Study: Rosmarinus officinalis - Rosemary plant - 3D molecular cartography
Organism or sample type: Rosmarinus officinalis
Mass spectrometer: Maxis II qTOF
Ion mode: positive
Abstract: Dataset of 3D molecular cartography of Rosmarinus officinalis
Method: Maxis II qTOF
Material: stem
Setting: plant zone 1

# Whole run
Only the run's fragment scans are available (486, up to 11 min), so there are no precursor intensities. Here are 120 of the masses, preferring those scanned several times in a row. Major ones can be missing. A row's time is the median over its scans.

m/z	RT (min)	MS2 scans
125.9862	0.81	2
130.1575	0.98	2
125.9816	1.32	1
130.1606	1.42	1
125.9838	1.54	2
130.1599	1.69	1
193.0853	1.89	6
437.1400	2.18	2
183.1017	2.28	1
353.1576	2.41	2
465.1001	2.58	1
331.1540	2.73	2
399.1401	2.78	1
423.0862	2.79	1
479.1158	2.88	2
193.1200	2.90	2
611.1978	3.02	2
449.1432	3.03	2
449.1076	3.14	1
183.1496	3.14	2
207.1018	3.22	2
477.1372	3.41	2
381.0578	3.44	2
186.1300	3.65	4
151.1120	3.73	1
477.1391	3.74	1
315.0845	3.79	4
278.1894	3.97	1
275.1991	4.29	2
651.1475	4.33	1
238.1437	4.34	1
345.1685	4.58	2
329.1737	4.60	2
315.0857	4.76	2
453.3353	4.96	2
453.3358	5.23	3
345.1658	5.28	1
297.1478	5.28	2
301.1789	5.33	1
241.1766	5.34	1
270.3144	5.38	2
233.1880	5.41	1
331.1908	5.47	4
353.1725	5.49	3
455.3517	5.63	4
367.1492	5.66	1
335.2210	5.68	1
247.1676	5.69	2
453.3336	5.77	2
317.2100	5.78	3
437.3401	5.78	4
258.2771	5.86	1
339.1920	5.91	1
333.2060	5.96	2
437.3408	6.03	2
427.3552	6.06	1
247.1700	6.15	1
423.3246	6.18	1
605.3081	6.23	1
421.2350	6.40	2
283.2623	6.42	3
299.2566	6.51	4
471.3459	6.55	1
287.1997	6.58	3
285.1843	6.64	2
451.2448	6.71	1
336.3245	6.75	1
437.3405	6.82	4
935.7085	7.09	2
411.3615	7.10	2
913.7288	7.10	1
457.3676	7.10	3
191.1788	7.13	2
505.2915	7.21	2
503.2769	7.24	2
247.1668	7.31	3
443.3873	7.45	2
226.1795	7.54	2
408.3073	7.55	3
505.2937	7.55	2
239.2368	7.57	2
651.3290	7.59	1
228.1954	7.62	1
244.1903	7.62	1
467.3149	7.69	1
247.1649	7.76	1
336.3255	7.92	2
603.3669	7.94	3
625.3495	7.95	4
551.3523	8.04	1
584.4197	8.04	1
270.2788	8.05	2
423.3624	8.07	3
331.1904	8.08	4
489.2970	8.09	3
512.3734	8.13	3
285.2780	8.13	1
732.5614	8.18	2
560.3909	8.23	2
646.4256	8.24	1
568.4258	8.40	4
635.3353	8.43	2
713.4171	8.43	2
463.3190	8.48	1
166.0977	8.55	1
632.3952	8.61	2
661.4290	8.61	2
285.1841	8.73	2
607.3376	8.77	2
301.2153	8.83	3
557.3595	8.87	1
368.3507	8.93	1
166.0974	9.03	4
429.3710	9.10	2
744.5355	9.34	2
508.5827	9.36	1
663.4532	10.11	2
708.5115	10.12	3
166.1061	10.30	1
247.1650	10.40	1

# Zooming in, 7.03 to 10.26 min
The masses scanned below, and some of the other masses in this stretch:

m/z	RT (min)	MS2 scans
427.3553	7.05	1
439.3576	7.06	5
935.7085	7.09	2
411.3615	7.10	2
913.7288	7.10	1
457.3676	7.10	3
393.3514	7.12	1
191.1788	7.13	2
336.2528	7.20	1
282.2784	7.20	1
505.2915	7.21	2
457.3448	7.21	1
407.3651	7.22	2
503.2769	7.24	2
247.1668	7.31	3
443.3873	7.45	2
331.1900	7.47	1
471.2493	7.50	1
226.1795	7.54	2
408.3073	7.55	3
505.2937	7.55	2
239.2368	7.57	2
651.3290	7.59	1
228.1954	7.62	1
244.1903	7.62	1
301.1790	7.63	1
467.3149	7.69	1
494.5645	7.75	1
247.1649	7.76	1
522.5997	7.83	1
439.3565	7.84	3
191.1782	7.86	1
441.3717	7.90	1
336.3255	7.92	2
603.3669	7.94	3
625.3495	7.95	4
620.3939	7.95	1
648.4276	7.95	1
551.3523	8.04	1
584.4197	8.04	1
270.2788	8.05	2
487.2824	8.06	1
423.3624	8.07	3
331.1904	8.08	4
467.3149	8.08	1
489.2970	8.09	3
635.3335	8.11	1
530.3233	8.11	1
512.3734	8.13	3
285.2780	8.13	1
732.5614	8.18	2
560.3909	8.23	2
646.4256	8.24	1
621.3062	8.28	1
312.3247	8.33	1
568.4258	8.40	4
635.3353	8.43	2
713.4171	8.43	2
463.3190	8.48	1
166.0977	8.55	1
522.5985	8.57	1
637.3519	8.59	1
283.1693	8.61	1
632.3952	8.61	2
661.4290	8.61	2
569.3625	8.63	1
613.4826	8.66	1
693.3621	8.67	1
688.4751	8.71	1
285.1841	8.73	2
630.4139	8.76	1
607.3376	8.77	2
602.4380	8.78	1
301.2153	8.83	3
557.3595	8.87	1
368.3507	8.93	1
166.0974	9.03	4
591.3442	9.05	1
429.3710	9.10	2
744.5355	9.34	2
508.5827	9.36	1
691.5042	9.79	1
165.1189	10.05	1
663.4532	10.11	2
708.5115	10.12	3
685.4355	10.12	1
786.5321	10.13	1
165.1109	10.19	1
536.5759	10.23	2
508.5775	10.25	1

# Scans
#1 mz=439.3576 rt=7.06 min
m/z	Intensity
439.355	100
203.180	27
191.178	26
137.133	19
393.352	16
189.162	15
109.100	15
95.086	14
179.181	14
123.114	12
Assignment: Assigned ions: 203.180 C15H23+, 191.178 C14H23+. Composition C30H47O2+; not identified further. (p = 1.00)

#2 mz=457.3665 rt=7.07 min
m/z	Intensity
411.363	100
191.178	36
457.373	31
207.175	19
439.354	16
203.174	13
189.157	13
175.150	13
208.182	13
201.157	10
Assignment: Mass differences fit H2O to 439.354. Peaks explained: 411.363 C29H47O+, 191.178 C14H23+. Likely formula C30H48O3 ([M+H]+, ion C30H49O3+). (p = 0.81). Class: Prenol lipids.
Chance of each structure for C30H48O3 [M+H]+: Oleanolic acid, CC1(C)CCC2(C(=O)O)CCC3(C)C(=CCC4C5(C)CCC(O)C(C)(C)C5CCC43C)C2C1 0.08 | Ursolic acid, CC1CCC2(C(=O)O)CCC3(C)C(=CCC4C5(C)CCC(O)C(C)(C)C5CCC43C)C2C1C 0.04 | Betulinic Acid, C=C(C)C1CCC2(C(=O)O)CCC3(C)C(CCC4C5(C)CCC(O)C(C)(C)C5CCC43C)C12 0.04 | CC1CCC2(OC=O)CCC3(C)C(=CCC4C5(C)CCC(O)C(C)(C)C5CCC43C)C2C1C 0.04 | not listed 0.80

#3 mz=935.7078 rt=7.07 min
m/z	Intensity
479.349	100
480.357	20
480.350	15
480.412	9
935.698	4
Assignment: Appears at about the same time as scan 2, and together they fit one molecule, C30H48O3, as [M+H]+ there and [2M+Na]+ here. So this ion is probably C60H96NaO6+.

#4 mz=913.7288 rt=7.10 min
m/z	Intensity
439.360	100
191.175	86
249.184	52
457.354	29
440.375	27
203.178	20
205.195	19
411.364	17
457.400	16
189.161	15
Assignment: Best ion formula, uncertain: C60H97O6+. A better scan would help confirm this.

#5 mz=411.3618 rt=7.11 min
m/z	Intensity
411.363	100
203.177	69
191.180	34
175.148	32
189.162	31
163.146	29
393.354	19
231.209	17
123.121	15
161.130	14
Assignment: Assigned ions: 203.177 C15H23+, 191.180 C14H23+, 175.148 C13H19+. Likely formula C29H46O ([M+H]+, ion C29H47O+). (p = 0.82).
Chance of each structure for C29H46O [M+H]+: CC1(C)CCC2=C(C1)C1CCC3C4(C)CCC(=O)C(C)(C)C4CCC3(C)C1(C)CC2 0.19 | CC1C=C2C3CCC4C5(C)CCC(=O)C(C)(C)C5CCC4(C)C3(C)CCC2(C)CC1 (in silico) 0.03 | not listed 0.78

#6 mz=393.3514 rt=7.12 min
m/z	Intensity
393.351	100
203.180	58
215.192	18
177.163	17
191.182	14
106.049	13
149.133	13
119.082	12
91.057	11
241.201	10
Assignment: Comes out with scan 5, and the two masses fit one molecule, C29H46O, as [M+H]+ there and [M+H-H2O]+ here. So this ion is probably C29H45+.

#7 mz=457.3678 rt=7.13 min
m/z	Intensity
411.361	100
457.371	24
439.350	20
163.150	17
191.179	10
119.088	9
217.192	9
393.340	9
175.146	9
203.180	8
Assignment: Peaks explained: 411.361 C29H47O+, 203.180 C15H23+, 191.179 C14H23+, 175.146 C13H19+. Likely formula C30H48O3 ([M+H]+, ion C30H49O3+). (p = 0.92).
Chance of each structure for C30H48O3 [M+H]+: Oleanolic acid, CC1(C)CCC2(C(=O)O)CCC3(C)C(=CCC4C5(C)CCC(O)C(C)(C)C5CCC43C)C2C1 0.26 | Ursolic acid, CC1CCC2(C(=O)O)CCC3(C)C(=CCC4C5(C)CCC(O)C(C)(C)C5CCC43C)C2C1C 0.12 | Betulinic Acid, C=C(C)C1CCC2(C(=O)O)CCC3(C)C(CCC4C5(C)CCC(O)C(C)(C)C5CCC43C)C12 0.10 | 28-oxoallobetulin, CC1(C)CCC23CCC4(C)C(CCC5C6(C)CCC(O)C(C)(C)C6CCC54C)C2C1OC3=O 0.07 | CC1C(=O)CCC2C1(C)CCC1C2(C)CCC2(C)C3CC(C)(C)CCC3(C(=O)O)CCC12C 0.05 | not listed 0.40

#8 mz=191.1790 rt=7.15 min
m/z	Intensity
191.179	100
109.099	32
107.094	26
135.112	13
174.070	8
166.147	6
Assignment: Composition C14H23+; not identified further. A better scan would help confirm this.

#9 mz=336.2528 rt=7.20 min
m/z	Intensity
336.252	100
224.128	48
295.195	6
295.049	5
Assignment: Likely formula C20H33NO3 ([M+H]+, ion C20H34NO3+). (p = 0.77)

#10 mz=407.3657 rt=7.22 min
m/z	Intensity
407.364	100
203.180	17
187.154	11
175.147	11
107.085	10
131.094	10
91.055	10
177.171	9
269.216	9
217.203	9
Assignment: Best ion formula, uncertain: C30H47+. A better scan would help confirm this.

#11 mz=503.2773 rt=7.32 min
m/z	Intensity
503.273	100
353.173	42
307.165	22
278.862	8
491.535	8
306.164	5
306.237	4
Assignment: Candidate ion formulas, none certain: C25H44O8P+ 0.20. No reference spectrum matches.

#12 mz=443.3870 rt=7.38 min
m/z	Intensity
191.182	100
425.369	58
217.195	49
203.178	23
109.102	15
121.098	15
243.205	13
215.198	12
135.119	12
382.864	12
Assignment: Fragment formulas: 217.195 C16H25+, 203.178 C15H23+, 109.102 C8H13+. Likely formula C30H50O2 ([M+H]+, ion C30H51O2+). Much of the strong signal is not assigned to this ion.

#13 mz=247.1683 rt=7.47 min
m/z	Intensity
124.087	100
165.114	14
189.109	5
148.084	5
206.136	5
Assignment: Best ion formula, uncertain: C16H23O2+. (p = 0.54)

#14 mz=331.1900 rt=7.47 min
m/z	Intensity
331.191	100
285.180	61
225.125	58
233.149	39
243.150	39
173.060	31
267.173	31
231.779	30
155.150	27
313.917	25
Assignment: Mass differences fit CH2O2 + H2O to 267.173. Assigned ions: 267.173 C19H23O+, 225.125 C16H17O+, 173.060 C11H9O2+. Best ion formula, uncertain: C20H27O4+.

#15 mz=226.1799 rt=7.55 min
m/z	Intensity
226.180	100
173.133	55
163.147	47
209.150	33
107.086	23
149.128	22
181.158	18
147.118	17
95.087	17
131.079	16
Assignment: Mass differences fit CH3NO to 181.158. Composition C13H24NO2+; not identified further. A better scan would help confirm this.

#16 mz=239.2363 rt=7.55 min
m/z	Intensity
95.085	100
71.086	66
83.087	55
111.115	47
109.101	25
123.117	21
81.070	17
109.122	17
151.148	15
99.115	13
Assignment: Composition C16H31O+; not identified further. A better scan would help confirm this. (p = 0.97).
Chance of each structure for C16H32O2 [M+H-H2O]+: Palmitic acid, CCCCCCCCCCCCCCCC(=O)O 0.25 | not listed 0.75

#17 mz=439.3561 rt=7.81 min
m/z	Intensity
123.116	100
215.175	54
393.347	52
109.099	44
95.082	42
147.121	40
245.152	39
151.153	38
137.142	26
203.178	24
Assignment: Mass differences fit CH2O2 to 393.347. Formula: undetermined. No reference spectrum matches.

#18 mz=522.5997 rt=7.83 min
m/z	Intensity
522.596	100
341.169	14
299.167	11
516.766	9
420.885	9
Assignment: Best ion formula, uncertain: C36H76N+.

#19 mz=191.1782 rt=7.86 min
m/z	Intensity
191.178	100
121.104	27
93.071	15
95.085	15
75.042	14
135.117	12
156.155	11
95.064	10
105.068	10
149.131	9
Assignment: Mass differences fit C3H6 to 149.131, C4H8 to 135.117. Composition C14H23+; not identified further. A better scan would help confirm this.

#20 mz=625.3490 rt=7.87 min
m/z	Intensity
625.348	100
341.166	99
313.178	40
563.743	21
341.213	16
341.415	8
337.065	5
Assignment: Candidate ion formulas, none certain: C33H54O9P+ 0.09. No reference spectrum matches.

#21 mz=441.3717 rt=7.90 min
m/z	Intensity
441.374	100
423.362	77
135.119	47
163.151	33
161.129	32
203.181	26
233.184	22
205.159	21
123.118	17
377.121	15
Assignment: Mass differences fit H2O to 423.362. Assigned product ions: 423.362 C30H47O+, 205.159 C14H21O+. Composition C30H49O2+; not identified further.

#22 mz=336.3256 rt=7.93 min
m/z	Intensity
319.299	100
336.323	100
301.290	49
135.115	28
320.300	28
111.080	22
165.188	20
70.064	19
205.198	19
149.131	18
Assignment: Mass differences fit NH3 to 319.299. Peaks explained: 319.299 C22H39O+, 301.290 C22H37+, 135.115 C10H15+, 111.080 C7H11O+, 70.064 C4H8N+. Best ion formula, uncertain: C22H42NO+. (p = 0.81)

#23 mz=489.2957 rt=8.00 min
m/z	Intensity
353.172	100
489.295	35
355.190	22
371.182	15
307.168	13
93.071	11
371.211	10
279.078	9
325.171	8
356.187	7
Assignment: Likely formula C30H42O4 ([M+Na]+, ion C30H42NaO4+). Another ion of the same compound would help confirm this. (p = 0.74)

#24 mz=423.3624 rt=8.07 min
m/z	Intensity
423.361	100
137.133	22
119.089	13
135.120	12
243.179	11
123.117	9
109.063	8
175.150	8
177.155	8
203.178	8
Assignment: Peaks explained: 137.133 C10H17+, 123.117 C9H15+. Composition C30H47O+; not identified further.

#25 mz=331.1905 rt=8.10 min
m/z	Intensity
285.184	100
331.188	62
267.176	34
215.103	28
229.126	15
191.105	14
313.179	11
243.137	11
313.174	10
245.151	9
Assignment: Mass differences fit H2O to 313.179, CH2O2 to 285.184. Peaks explained: 313.179 C20H25O3+, 285.184 C19H25O2+, 243.137 C16H19O2+, 191.105 C12H15O2+. Tentatively Carnosol, CC(C)c1cc2c(c(O)c1O)C13CCCC(C)(C)C1CC2OC3=O or a related isomer (C20H26O4, [M+H]+). (p = 0.56). Class: Prenol lipids.
Chance of each structure for C20H26O4 [M+H]+: Carnosol, CC(C)c1cc2c(c(O)c1O)C13CCCC(C)(C)C1CC2OC3=O 0.25 | CC(C)c1cc(O)c2c(c1O)C1CC3C(C)(C)CCCC23C(=O)O1 0.06 | CC(C)c1cc2c(c(O)c1O)C1C3CCC(C)(C)C1CC2OC3=O 0.05 | CC(C)c1cc2c(c(O)c1O)C1(C(=O)O)CCCC3(C)CC31CC2 0.04 | not listed 0.60

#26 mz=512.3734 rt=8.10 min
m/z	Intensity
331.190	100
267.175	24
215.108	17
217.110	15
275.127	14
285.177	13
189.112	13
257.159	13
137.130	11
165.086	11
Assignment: Best ion formula, uncertain: C32H50NO4+. A better scan would help confirm this. (p = 0.75)

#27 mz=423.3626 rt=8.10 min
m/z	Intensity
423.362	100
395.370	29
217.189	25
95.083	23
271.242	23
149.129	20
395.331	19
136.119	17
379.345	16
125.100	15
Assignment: Mass differences fit C2H4 to 395.331. Assigned product ions: 395.331 C28H43O+, 271.242 C20H31+. Best ion formula, uncertain: C30H47O+. Much of the strong signal is not assigned to this ion.

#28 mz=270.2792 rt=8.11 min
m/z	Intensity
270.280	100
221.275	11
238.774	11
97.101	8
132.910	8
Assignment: Best ion formula, uncertain: C17H36NO+.

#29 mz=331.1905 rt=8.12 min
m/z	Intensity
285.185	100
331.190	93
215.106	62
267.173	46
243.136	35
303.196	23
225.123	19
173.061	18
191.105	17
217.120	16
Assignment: Peaks explained: 303.196 C19H27O3+, 285.185 C19H25O2+, 267.173 C19H23O+, 243.136 C16H19O2+, 215.106 C14H15O2+, 191.105 C12H15O2+. [M+H]+ of C20H26O4. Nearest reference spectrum carnosol, CC(C)c1cc2c(c(O)c1O)C13CCCC(C)(C)C1CC2OC3=O; the fit is partial, so an isomer is as likely.

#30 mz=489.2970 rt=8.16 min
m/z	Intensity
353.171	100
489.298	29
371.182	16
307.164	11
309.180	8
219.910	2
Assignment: Likely formula C30H42O4 ([M+Na]+, ion C30H42NaO4+). Another ion of the same compound would help confirm this. (p = 0.79)

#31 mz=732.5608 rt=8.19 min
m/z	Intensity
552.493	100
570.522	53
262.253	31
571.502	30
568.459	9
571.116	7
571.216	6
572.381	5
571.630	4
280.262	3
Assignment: Mass differences fit C6H12O6 to 552.493. Peaks explained: 570.522 C38H68NO2+, 568.459 C33H62NO6+, 552.493 C34H66NO4+, 262.253 C18H32N+. Likely the lipid HexCer 34:1;O4 (C40H77NO10, [M+H]+). (p = 0.81)

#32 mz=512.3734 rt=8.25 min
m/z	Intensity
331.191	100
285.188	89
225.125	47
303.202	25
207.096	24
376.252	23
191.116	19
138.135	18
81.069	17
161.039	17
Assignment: Best ion formula, uncertain: C32H50NO4+. A better scan would help confirm this. Much of the strong signal is not assigned to this ion.

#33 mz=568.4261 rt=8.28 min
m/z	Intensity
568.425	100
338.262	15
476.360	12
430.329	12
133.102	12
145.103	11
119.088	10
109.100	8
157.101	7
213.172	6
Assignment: Low-mass fragments fit 157.101 C12H13+, 133.102 C10H13+. Formula: undetermined. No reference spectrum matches.

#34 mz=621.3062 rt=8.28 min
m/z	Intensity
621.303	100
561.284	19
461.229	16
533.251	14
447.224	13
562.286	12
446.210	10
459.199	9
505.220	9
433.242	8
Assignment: Mass differences fit C2H4O2 to 561.284. Assigned ions: 561.284 C35H37N4O3+, 533.251 C33H33N4O3+, 447.224 C27H31N2O4+. Best ion formula, uncertain: C37H41N4O5+. (p = 0.52)

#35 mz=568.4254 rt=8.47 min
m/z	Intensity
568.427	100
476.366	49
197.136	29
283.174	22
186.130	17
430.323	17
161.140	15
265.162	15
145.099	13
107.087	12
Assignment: Low-mass fragments fit 161.140 C6H17N4O+. Formula: undetermined. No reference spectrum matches.

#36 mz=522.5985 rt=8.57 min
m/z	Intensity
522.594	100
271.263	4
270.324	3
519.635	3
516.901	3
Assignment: Best ion formula, uncertain: C36H76N+.

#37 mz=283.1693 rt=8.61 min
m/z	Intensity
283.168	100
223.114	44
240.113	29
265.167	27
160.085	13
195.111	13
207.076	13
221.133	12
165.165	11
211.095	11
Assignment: Likely formula C19H22O2 ([M+H]+, ion C19H23O2+).

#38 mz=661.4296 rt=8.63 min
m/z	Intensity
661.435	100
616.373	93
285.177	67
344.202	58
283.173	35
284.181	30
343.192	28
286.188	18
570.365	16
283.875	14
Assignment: Mass differences fit C2H7N to 616.373, C3H9NO2 to 570.365. Formula: undetermined. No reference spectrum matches.

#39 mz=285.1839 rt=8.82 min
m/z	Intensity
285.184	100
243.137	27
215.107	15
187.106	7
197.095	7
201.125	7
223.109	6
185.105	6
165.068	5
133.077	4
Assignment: Mass differences fit C3H6 to 243.137. Assigned product ions: 243.137 C16H19O2+, 215.107 C14H15O2+, 197.095 C14H13O+. Best ion formula, uncertain: C19H25O2+. (p = 0.88)

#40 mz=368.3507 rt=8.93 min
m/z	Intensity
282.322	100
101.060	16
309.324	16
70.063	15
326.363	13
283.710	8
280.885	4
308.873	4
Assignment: Composition C23H46NO2+; not identified further. A better scan would help confirm this.

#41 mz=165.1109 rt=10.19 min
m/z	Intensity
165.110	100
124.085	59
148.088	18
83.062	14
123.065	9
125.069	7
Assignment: Best ion formula, uncertain: C6H14N4Na+. (p = 0.84)

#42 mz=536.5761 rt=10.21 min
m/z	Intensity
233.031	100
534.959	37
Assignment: Best ion formula, uncertain: C36H74NO+. A better scan would help confirm this.

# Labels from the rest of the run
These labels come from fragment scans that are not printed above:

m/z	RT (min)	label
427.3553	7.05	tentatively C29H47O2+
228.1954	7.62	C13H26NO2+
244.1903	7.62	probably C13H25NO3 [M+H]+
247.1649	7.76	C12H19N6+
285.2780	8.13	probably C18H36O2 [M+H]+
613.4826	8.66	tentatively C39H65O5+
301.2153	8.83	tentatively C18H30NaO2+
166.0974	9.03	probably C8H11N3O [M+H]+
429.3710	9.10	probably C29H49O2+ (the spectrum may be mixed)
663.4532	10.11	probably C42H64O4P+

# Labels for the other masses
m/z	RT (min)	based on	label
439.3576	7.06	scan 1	C30H47O2+
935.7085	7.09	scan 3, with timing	probably [2M+Na]+ of the molecule that gives 457.3676 (C30H48O3)
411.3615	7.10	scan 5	probably C29H46O [M+H]+
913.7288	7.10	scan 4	tentatively C60H97O6+
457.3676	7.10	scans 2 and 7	probably C30H48O3 [M+H]+
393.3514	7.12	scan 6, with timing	probably [M+H-H2O]+ of the molecule that gives 411.3615 (C29H46O)
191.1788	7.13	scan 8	probably C14H23+
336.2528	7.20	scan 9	probably C20H33NO3 [M+H]+
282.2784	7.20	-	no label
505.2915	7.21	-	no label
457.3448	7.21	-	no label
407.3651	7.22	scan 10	tentatively C30H47+
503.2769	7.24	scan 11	no label
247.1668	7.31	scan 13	tentatively C16H23O2+
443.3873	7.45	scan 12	probably C30H50O2 [M+H]+ (the spectrum may be mixed)
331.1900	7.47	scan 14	tentatively C20H27O4+
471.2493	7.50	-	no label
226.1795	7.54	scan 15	probably C13H24NO2+
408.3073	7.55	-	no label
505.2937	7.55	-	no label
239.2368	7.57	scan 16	probably C16H31O+
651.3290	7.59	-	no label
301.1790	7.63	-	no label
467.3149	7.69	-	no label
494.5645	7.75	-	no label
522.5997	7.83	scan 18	tentatively C36H76N+
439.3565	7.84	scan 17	no label
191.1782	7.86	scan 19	probably C14H23+
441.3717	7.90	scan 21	probably C30H49O2+
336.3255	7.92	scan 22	tentatively C22H42NO+
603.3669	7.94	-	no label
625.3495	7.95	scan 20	no label
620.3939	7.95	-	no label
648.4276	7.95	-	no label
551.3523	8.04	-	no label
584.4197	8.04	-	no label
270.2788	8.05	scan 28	tentatively C17H36NO+
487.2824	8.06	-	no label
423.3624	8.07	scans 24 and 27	probably C30H47O+
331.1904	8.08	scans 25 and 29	tentatively Carnosol or an isomer, C20H26O4 [M+H]+
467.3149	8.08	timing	probably [M+H]+ of the molecule that gives 489.2970 (C30H42O4)
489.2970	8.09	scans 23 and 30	probably C30H42O4 [M+Na]+
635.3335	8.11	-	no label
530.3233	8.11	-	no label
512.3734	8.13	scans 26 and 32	tentatively C32H50NO4+
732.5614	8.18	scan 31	likely HexCer 34:1;O4, C40H77NO10 [M+H]+
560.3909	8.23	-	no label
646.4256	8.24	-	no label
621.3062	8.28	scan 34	tentatively C37H41N4O5+
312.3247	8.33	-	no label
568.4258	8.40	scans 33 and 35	no label
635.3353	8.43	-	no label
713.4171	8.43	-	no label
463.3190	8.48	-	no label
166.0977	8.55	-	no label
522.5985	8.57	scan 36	tentatively C36H76N+
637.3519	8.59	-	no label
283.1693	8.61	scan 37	probably C19H22O2 [M+H]+
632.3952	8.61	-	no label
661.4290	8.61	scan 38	no label
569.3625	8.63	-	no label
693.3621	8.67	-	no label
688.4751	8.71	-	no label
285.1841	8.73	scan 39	tentatively C19H25O2+
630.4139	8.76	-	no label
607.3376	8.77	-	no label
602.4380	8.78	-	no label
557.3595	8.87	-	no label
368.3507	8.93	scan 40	probably C23H46NO2+
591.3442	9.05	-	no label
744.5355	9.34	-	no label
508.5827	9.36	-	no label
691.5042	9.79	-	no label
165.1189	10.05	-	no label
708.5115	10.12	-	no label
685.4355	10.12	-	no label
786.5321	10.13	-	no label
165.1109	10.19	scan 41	tentatively C6H14N4Na+
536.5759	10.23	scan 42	tentatively C36H74NO+
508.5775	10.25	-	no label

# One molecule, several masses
- At 7.10 min, 2 masses probably come from one molecule, C29H46O: 411.3615 [M+H]+ and 393.3514 [M+H-H2O]+.
- At 7.10 min, 2 masses probably come from one molecule, C30H48O3: 457.3676 [M+H]+ and 935.7085 [2M+Na]+.
- At 8.09 min, 2 masses probably come from one molecule, C30H42O4: 489.2970 [M+Na]+ and 467.3149 [M+H]+.